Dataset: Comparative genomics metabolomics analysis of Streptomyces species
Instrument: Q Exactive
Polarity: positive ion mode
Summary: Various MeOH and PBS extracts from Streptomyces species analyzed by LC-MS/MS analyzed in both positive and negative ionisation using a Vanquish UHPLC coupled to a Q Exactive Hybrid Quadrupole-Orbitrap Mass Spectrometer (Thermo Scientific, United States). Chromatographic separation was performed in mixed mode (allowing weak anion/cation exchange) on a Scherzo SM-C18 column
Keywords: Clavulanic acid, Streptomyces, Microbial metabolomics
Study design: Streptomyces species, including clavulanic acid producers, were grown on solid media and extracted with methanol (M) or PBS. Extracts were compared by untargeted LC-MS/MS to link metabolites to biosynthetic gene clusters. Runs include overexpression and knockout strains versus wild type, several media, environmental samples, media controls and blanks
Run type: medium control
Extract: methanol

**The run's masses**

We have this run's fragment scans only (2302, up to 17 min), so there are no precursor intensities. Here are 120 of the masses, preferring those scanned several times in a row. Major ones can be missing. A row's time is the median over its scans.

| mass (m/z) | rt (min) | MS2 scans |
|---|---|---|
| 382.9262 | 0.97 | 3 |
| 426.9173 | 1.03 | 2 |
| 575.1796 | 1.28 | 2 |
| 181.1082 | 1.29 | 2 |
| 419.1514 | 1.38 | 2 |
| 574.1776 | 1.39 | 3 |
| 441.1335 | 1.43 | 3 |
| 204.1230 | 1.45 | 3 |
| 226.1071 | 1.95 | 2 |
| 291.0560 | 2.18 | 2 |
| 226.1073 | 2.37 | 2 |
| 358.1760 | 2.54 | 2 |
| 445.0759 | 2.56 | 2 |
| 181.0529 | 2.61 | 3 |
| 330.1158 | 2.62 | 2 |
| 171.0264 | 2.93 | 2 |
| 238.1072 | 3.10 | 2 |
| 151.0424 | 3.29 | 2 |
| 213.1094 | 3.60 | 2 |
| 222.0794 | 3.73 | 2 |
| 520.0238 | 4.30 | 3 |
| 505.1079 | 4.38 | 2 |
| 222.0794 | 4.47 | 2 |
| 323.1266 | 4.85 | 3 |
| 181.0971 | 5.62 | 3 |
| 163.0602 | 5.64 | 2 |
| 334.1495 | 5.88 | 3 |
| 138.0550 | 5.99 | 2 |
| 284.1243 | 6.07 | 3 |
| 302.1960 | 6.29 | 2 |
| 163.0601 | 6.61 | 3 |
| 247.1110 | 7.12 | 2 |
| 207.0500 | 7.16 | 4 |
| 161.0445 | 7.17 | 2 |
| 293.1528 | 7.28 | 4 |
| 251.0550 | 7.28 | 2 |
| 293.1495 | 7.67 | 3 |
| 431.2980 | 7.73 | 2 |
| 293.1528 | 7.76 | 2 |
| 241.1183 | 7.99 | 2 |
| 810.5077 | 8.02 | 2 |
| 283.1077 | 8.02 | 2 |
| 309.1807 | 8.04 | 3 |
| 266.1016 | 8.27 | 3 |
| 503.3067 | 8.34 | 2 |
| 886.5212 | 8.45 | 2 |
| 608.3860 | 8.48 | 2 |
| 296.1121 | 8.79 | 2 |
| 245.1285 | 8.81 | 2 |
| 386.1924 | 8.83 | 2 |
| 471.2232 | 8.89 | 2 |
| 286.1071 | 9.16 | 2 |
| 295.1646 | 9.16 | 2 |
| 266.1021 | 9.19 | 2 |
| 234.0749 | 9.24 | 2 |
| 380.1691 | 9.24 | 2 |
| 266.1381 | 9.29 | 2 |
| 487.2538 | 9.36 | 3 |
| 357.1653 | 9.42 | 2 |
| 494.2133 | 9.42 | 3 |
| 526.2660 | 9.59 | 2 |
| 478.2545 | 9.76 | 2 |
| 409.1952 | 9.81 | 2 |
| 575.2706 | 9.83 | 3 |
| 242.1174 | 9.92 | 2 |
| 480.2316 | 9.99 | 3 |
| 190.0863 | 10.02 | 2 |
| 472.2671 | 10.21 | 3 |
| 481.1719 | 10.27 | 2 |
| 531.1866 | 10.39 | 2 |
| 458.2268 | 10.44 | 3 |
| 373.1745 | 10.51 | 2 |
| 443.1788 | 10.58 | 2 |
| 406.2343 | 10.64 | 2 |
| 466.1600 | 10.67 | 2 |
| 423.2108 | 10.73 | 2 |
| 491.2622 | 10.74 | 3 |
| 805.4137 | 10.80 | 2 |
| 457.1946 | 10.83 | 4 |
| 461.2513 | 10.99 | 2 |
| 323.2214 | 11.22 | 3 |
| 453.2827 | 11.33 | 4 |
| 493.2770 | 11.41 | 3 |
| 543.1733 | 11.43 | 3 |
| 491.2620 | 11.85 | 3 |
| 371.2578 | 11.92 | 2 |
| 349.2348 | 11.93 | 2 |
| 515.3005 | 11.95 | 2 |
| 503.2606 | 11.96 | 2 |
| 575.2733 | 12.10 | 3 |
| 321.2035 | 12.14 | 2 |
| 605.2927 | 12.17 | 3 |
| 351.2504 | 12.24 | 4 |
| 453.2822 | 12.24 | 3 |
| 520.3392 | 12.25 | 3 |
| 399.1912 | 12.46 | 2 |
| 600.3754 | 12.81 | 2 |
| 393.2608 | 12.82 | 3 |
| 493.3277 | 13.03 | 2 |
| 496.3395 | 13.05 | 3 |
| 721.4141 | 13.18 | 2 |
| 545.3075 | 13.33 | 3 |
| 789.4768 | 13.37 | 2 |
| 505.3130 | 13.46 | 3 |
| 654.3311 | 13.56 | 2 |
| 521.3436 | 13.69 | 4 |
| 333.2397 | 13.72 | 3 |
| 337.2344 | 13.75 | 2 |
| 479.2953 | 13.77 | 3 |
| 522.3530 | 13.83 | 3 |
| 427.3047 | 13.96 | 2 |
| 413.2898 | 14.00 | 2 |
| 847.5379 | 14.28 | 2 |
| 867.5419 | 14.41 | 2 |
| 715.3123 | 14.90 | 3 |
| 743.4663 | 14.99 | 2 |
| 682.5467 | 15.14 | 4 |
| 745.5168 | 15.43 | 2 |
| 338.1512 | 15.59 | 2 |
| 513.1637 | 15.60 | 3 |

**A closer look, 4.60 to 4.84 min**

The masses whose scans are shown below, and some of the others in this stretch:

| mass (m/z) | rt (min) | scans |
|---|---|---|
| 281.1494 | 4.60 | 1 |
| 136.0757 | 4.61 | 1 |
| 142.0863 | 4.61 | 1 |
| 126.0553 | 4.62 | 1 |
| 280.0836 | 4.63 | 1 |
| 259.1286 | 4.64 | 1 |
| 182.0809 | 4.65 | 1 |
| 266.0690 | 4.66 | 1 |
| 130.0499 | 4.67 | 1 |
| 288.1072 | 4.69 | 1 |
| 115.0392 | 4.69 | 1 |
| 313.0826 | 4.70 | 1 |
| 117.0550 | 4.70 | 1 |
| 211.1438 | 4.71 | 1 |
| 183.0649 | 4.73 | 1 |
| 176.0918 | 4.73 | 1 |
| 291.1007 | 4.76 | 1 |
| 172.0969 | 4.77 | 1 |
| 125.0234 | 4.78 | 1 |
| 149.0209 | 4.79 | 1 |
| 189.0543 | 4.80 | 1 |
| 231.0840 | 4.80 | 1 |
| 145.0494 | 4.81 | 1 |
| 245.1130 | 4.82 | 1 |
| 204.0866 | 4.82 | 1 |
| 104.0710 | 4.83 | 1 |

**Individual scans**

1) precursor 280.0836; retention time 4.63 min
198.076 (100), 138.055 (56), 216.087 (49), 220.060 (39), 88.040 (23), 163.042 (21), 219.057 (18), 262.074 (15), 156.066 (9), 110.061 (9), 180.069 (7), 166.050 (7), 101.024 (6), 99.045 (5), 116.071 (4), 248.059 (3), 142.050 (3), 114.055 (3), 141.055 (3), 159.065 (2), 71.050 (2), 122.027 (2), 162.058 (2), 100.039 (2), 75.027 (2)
Losses from the precursor: H2O to 262.074. By mass alone: 156.066 C7H10NO3+, 138.055 C7H8NO2+, 110.061 C6H8NO+, 101.024 C4H5O3+, 99.045 C5H7O2+, 88.040 C3H6NO2+. No formula scored well. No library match.

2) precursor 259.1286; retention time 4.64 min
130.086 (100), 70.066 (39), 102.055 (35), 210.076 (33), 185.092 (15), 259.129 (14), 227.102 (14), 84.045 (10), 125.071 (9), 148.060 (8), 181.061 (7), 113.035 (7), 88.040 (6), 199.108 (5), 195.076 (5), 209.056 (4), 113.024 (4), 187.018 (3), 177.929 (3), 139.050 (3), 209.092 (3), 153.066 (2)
Likely formula C11H18N2O5 ([M+H]+, ion C11H19N2O5+). Confidence 0.93. Class: Carboxylic acids and derivatives.
Fragment ions:
m/z 259.129 precursor
m/z 227.102 C10H15N2O4+ (loss of CH4O)
m/z 210.076 C10H12NO4+
m/z 199.108 C9H15N2O3+ (loss of C2H4O2)
m/z 195.076 C9H11N2O3+
m/z 185.092 C8H13N2O3+ (loss of C3H6O2)
m/z 181.061 C8H9N2O3+
m/z 148.060 C5H10NO4+
m/z 130.086 C6H12NO2+
m/z 125.071 C6H9N2O+
m/z 113.035 C4H5N2O2+
m/z 113.024 C5H5O3+
m/z 102.055 C4H8NO2+
m/z 88.040 C3H6NO2+
m/z 84.045 C4H6NO+
m/z 70.066 C4H8N+

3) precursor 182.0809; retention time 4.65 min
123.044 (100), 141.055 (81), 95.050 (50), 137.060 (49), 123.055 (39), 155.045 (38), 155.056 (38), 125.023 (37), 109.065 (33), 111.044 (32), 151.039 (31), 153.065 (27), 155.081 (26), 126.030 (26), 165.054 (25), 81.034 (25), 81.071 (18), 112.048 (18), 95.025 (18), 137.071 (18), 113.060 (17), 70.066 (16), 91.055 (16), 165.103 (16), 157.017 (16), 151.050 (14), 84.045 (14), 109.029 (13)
Best ion formula, uncertain: C9H12NO3+. Confidence 0.87.
Fragment ions:
m/z 165.054 C9H9O3+ (loss of NH3)
m/z 151.039 C8H7O3+ (loss of CH5N)
m/z 141.055 C7H9O3+ (loss of C2H3N)
m/z 137.060 C8H9O2+ (loss of CH3NO)
m/z 125.023 C6H5O3+ (loss of C3H7N)
m/z 123.044 C7H7O2+ (loss of C2H5NO)
m/z 113.060 C6H9O2+ (loss of C3H3NO)
m/z 111.044 C6H7O2+ (loss of C3H5NO)
m/z 109.065 C7H9O+ (loss of C2H3NO2)
m/z 109.029 C6H5O2+ (loss of C3H7NO)
m/z 95.050 C6H7O+ (loss of C3H5NO2)
m/z 91.055 C7H7+ (loss of C2H5NO3)
m/z 84.045 C4H6NO+ (loss of C5H6O2)
m/z 81.071 C6H9+
m/z 81.034 C5H5O+
m/z 70.066 C4H8N+

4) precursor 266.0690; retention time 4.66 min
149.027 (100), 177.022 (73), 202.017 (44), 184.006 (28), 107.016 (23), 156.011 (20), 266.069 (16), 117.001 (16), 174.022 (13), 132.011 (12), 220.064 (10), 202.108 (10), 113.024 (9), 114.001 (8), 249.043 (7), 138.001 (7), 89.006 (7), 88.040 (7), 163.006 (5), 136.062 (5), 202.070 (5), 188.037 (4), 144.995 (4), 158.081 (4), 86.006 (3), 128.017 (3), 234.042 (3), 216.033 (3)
Likely formula C9H15NO6S ([M+H]+, ion C9H16NO6S+). Confidence 1.00. Class: Carboxylic acids and derivatives.
Fragment ions:
m/z 266.069 precursor
m/z 249.043 C9H13O6S+ (loss of NH3)
m/z 220.064 C8H14NO4S+ (loss of CH2O2)
m/z 202.108 C9H16NO4+ (loss of O2S)
m/z 202.017 C7H8NO4S+
m/z 188.037 C7H10NO3S+ (loss of C2H6O3)
m/z 184.006 C7H6NO3S+
m/z 177.022 C6H9O4S+ (loss of C3H7NO2)
m/z 174.022 C6H8NO3S+ (loss of C3H8O3)
m/z 163.006 C5H7O4S+
m/z 156.011 C6H6NO2S+
m/z 149.027 C5H9O3S+
m/z 144.995 C5H5O3S+
m/z 138.001 C6H4NOS+
m/z 132.011 C4H6NO2S+
m/z 117.001 C4H5O2S+
m/z 114.001 C4H4NOS+
m/z 113.024 C5H5O3+
m/z 107.016 C3H7O2S+
m/z 89.006 C3H5OS+
m/z 88.040 C3H6NO2+

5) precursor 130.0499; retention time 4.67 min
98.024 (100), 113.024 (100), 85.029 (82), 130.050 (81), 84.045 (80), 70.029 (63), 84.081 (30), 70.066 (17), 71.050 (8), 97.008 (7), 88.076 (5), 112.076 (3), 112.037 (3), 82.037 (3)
Ion formula C5H8NO3+; adduct and structure open. Confidence 0.99.
Fragment ions:
m/z 130.050 precursor
m/z 113.024 C5H5O3+ (loss of NH3)
m/z 98.024 C4H4NO2+ (loss of CH4O)
m/z 85.029 C4H5O2+ (loss of CH3NO)
m/z 84.045 C4H6NO+ (loss of CH2O2)
m/z 71.050 C4H7O+ (loss of CHNO2)
m/z 70.029 C3H4NO+ (loss of C2H4O2)

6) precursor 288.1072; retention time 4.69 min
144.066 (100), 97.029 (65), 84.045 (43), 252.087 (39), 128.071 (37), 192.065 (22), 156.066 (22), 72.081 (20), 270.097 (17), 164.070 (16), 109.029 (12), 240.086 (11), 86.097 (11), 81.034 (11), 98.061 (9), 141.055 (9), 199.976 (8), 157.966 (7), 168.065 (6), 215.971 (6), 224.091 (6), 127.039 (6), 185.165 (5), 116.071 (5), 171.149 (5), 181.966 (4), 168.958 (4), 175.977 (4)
Ion formula C12H18NO7+; adduct and structure open. Confidence 1.00.
Fragment ions:
m/z 270.097 C12H16NO6+ (loss of H2O)
m/z 252.087 C12H14NO5+ (loss of 2 H2O)
m/z 192.065 C10H10NO3+
m/z 168.065 C8H10NO3+
m/z 164.070 C9H10NO2+
m/z 156.066 C7H10NO3+
m/z 144.066 C6H10NO3+
m/z 141.055 C7H9O3+
m/z 128.071 C6H10NO2+
m/z 127.039 C6H7O3+
m/z 116.071 C5H10NO2+
m/z 109.029 C6H5O2+
m/z 98.061 C5H8NO+
m/z 97.029 C5H5O2+
m/z 86.097 C5H12N+
m/z 84.045 C4H6NO+
m/z 81.034 C5H5O+
m/z 72.081 C4H10N+

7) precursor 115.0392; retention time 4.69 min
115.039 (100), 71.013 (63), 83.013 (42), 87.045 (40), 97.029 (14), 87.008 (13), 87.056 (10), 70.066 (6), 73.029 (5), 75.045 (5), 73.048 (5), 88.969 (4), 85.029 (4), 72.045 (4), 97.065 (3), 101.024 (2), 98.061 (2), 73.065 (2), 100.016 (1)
Likely formula C5H6O3 ([M+H]+, ion C5H7O3+). Confidence 0.73.
Fragment ions:
m/z 115.039 precursor
m/z 97.029 C5H5O2+ (loss of H2O)
m/z 87.045 C4H7O2+ (loss of CO)
m/z 87.008 C3H3O3+ (loss of C2H4)
m/z 85.029 C4H5O2+ (loss of CH2O)
m/z 83.013 C4H3O2+ (loss of CH4O)
m/z 73.029 C3H5O2+ (loss of C2H2O)
m/z 71.013 C3H3O2+ (loss of C2H4O)

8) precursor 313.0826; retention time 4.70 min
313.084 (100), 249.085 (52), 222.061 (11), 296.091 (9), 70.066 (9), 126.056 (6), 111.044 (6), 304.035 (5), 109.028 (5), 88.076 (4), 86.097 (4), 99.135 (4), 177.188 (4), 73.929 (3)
By mass alone: 126.056 C6H8NO2+, 111.044 C6H7O2+, 109.028 C6H5O2+, 88.076 C4H10NO+. No formula scored well. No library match.

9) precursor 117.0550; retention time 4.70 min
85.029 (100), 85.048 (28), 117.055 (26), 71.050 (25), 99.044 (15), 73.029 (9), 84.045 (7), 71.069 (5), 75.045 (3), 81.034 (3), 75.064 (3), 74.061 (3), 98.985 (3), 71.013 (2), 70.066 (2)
Likely formula C5H8O3 ([M+H]+, ion C5H9O3+). Confidence 0.75.
Fragment ions:
m/z 117.055 precursor
m/z 99.044 C5H7O2+ (loss of H2O)
m/z 85.029 C4H5O2+ (loss of CH4O)
m/z 73.029 C3H5O2+ (loss of C2H4O)
m/z 71.050 C4H7O+ (loss of CH2O2)

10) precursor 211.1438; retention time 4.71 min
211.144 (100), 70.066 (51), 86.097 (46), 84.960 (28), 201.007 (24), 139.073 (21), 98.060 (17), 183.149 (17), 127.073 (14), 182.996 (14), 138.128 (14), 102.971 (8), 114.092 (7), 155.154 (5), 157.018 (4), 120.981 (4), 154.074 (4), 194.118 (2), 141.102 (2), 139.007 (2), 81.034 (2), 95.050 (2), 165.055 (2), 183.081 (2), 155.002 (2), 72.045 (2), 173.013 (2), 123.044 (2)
Tentatively Cyclo(proline-leucine), CC(C)CC1NC(=O)C2CCCN2C1=O or a related isomer (C11H18N2O2, [M+H]+). Confidence 0.57. Class: Carboxylic acids and derivatives.
Fragment ions:
m/z 211.144 precursor
m/z 194.118 C11H16NO2+ (loss of NH3)
m/z 183.149 C10H19N2O+ (loss of CO)
m/z 155.154 C9H19N2+ (loss of C2O2)
m/z 141.102 C7H13N2O+ (loss of C4H6O)
m/z 138.128 C9H16N+ (loss of C2H3NO2)
m/z 114.092 C6H12NO+ (loss of C5H7NO)
m/z 98.060 C5H8NO+
m/z 86.097 C5H12N+
m/z 81.034 C5H5O+
m/z 70.066 C4H8N+

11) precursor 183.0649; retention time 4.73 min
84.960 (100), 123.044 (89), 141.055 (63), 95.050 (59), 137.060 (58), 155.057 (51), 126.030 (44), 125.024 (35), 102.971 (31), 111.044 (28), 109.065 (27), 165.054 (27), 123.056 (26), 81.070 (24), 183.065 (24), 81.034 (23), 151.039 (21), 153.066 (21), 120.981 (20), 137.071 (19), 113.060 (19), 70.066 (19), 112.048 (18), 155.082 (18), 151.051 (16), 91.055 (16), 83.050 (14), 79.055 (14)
Losses from the precursor: C2H2O to 141.055, CH2O2 to 137.060, C2H4O2 to 123.044, C2H2O3 to 109.065. By mass alone: 153.066 C7H9N2O2+, 141.055 C7H9O3+, 137.071 C7H9N2O+, 137.060 C8H9O2+, 125.024 C6H5O3+, 123.056 C6H7N2O+, 123.044 C7H7O2+, 113.060 C6H9O2+, 111.044 C6H7O2+, 109.065 C7H9O+, 95.050 C6H7O+, 83.050 C5H7O+, 81.070 C6H9+, 79.055 C6H7+. No formula scored well. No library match.

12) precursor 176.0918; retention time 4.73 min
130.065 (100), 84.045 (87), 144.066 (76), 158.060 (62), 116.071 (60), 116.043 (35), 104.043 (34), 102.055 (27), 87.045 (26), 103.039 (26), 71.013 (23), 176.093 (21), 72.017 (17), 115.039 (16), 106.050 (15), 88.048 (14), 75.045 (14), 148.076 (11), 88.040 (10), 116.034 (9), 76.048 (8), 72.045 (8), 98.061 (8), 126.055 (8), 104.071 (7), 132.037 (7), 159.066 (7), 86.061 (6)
Likely formula C7H13NO4 ([M+H]+, ion C7H14NO4+). Confidence 0.95. Class: Carboxylic acids and derivatives.
Fragment ions:
m/z 176.093 precursor
m/z 144.066 C6H10NO3+ (loss of CH4O)
m/z 126.055 C6H8NO2+
m/z 116.071 C5H10NO2+ (loss of C2H4O2)
m/z 116.034 C4H6NO3+ (loss of C3H8O)
m/z 115.039 C5H7O3+ (loss of C2H7NO)
m/z 106.050 C3H8NO3+ (loss of C4H6O)
m/z 104.071 C4H10NO2+ (loss of C3H4O2)
m/z 103.039 C4H7O3+ (loss of C3H7NO)
m/z 102.055 C4H8NO2+ (loss of C3H6O2)
m/z 98.061 C5H8NO+ (loss of C2H6O3)
m/z 88.040 C3H6NO2+ (loss of C4H8O2)
m/z 87.045 C4H7O2+ (loss of C3H7NO2)
m/z 86.061 C4H8NO+ (loss of C3H6O3)
m/z 84.045 C4H6NO+ (loss of C3H8O3)
m/z 75.045 C3H7O2+
m/z 72.045 C3H6NO+
m/z 71.013 C3H3O2+

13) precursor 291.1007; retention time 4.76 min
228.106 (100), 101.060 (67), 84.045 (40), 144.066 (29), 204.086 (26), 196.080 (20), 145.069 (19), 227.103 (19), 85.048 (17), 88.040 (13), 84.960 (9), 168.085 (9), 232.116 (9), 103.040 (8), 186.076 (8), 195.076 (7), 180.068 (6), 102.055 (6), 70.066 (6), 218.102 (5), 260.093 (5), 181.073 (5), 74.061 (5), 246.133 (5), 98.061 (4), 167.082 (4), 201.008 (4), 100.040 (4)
Best ion formula, uncertain: C11H19N2O5S+. Confidence 0.65.
Fragment ions:
m/z 227.103 C10H15N2O4+ (loss of CH4OS)
m/z 218.102 C9H16NO5+ (loss of C2H3NS)
m/z 204.086 C8H14NO5+ (loss of C3H5NS)
m/z 196.080 C10H14NOS+ (loss of CH5NO4)
m/z 195.076 C9H11N2O3+
m/z 186.076 C8H12NO4+
m/z 180.068 C6H14NO3S+
m/z 167.082 C8H11N2O2+
m/z 145.069 C7H13OS+
m/z 144.066 C6H10NO3+
m/z 103.040 C4H7O3+
m/z 102.055 C4H8NO2+
m/z 101.060 C5H9O2+
m/z 100.040 C4H6NO2+
m/z 98.061 C5H8NO+
m/z 88.040 C3H6NO2+
m/z 84.045 C4H6NO+
m/z 74.061 C3H8NO+
m/z 70.066 C4H8N+

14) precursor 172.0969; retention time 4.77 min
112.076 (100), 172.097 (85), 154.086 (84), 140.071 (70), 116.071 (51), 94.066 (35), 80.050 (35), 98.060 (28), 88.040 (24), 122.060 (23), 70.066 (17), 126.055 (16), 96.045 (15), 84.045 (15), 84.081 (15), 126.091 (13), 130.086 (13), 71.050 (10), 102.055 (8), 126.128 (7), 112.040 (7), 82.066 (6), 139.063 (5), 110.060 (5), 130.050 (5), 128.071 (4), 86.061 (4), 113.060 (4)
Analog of 3-hydroxybutyroyl homoserine (CC(O)CC(=O)NC(CCO)C(=O)O); mass difference -34.0055, -H2O2. So [M+H]+ of C8H13NO3. The scaffold is a hypothesis.
Fragment ions:
m/z 172.097 precursor
m/z 154.086 C8H12NO2+ (loss of H2O)
m/z 140.071 C7H10NO2+ (loss of CH4O)
m/z 128.071 C6H10NO2+ (loss of C2H4O)
m/z 126.055 C6H8NO2+ (loss of C2H6O)
m/z 122.060 C7H8NO+
m/z 116.071 C5H10NO2+ (loss of C3H4O)
m/z 112.076 C6H10NO+ (loss of C2H4O2)
m/z 102.055 C4H8NO2+ (loss of C4H6O)
m/z 98.060 C5H8NO+ (loss of C3H6O2)
m/z 94.066 C6H8N+ (loss of C2H6O3)
m/z 88.040 C3H6NO2+ (loss of C5H8O)
m/z 84.081 C5H10N+ (loss of C3H4O3)
m/z 84.045 C4H6NO+ (loss of C4H8O2)
m/z 82.066 C5H8N+ (loss of C3H6O3)
m/z 80.050 C5H6N+ (loss of C3H8O3)
m/z 71.050 C4H7O+

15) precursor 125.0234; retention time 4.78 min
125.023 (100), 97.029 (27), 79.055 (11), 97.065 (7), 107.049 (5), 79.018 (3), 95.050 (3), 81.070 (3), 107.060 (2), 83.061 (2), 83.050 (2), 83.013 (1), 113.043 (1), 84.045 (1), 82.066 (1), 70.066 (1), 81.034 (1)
Best ion formula, uncertain: C6H5O3+. Confidence 0.79.
Fragment ions:
m/z 125.023 precursor
m/z 97.029 C5H5O2+ (loss of CO)
m/z 83.013 C4H3O2+ (loss of C2H2O)
m/z 79.018 C5H3O+ (loss of CH2O2)
Structure candidates, most likely first:
O=C1C=CC(O)=CC1=O as [M+H]+ (in silico): 0.08
2,5-Furandicarboxaldehyde, O=Cc1ccc(C=O)o1 as [M+H]+: 0.06
cis,cis-muconic acid, O=C(O)C=CC=CC(=O)O as [M+H-H2O]+: 0.05
2-(5-oxofuran-2-ylidene)acetaldehyde, O=CC=C1C=CC(=O)O1 as [M+H]+: 0.03
not listed: 0.78

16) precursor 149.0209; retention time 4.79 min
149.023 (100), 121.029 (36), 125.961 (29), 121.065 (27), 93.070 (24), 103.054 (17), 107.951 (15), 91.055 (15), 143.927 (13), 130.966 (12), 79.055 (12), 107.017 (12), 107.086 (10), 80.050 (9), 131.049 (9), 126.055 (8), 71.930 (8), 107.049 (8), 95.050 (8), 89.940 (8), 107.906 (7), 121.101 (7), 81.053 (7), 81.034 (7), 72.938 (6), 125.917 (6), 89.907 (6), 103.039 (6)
Best ion formula, uncertain: C8H5O3+.

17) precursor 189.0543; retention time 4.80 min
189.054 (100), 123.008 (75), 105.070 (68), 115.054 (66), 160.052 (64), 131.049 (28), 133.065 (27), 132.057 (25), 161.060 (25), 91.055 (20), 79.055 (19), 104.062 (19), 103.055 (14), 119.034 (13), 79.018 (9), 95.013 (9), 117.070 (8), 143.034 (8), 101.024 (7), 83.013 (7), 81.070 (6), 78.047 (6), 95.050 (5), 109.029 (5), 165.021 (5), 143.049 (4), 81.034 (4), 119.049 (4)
Ion formula C11H9O3+; adduct and structure open. Confidence 0.95.
Fragment ions:
m/z 189.054 precursor
m/z 161.060 C10H9O2+ (loss of CO)
m/z 160.052 C10H8O2+•
m/z 143.049 C10H7O+ (loss of CH2O2)
m/z 133.065 C9H9O+ (loss of C2O2)
m/z 132.057 C9H8O+•
m/z 131.049 C9H7O+ (loss of C2H2O2)
m/z 119.049 C8H7O+ (loss of C3H2O2)
m/z 117.070 C9H9+ (loss of C2O3)
m/z 115.054 C9H7+ (loss of C2H2O3)
m/z 109.029 C6H5O2+ (loss of C5H4O)
m/z 105.070 C8H9+ (loss of C3O3)
m/z 104.062 C8H8+•
m/z 103.055 C8H7+ (loss of C3H2O3)
m/z 101.024 C4H5O3+ (loss of C7H4)
m/z 95.013 C5H3O2+ (loss of C6H6O)
m/z 91.055 C7H7+ (loss of C4H2O3)
m/z 83.013 C4H3O2+
m/z 81.034 C5H5O+
m/z 79.018 C5H3O+

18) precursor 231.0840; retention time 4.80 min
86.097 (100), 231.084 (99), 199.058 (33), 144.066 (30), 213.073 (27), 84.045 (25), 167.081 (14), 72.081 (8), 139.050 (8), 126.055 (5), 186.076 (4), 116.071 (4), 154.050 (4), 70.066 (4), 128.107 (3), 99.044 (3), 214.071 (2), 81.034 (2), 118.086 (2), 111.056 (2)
Losses from the precursor: H2O to 213.073, CH4O to 199.058. By mass alone: 167.081 C8H11N2O2+, 84.045 C4H6NO+, 72.081 C4H10N+. Commonly read as 84.045 (glutamate or glutamine fragment), though other structures fit. No formula scored well. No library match.

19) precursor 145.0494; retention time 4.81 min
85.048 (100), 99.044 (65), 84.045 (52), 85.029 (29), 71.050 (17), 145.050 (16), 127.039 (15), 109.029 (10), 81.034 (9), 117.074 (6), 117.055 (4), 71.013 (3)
Ion formula C6H9O4+; adduct and structure open.

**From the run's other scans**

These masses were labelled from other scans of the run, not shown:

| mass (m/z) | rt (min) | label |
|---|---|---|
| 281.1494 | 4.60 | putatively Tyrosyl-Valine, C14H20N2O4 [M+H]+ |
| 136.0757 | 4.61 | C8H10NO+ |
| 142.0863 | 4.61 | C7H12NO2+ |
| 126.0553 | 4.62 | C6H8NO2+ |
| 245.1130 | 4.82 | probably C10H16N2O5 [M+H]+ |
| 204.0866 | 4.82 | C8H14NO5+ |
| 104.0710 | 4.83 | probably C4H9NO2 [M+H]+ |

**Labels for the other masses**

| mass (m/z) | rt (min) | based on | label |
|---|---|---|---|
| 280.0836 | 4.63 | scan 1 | not assigned |
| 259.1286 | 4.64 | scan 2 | probably C11H18N2O5 [M+H]+ |
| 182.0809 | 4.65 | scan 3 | tentatively C9H12NO3+ |
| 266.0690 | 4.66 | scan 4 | probably C9H15NO6S [M+H]+ |
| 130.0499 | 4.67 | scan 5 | C5H8NO3+ |
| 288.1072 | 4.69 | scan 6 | C12H18NO7+ |
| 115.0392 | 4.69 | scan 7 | probably C5H6O3 [M+H]+ |
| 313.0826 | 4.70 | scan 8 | not assigned |
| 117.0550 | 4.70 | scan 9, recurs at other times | probably C5H8O3 [M+H]+ (perhaps background, or a peak's tail) |
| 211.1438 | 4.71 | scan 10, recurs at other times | tentatively Cyclo(proline-leucine) or an isomer, C11H18N2O2 [M+H]+ (perhaps background, or a peak's tail) |
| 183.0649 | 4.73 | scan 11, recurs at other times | not assigned (perhaps background, or a peak's tail) |
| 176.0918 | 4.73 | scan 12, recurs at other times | probably C7H13NO4 [M+H]+ (perhaps background, or a peak's tail) |
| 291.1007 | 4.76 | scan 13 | tentatively C11H19N2O5S+ |
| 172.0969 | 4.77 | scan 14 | probably C8H13NO3 [M+H]+ |
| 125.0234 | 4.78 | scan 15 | tentatively C6H5O3+ |
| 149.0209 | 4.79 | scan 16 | tentatively C8H5O3+ |
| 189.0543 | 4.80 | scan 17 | C11H9O3+ |
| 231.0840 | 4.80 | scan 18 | not assigned |
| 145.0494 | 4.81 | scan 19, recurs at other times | probably C6H9O4+ (perhaps background, or a peak's tail) |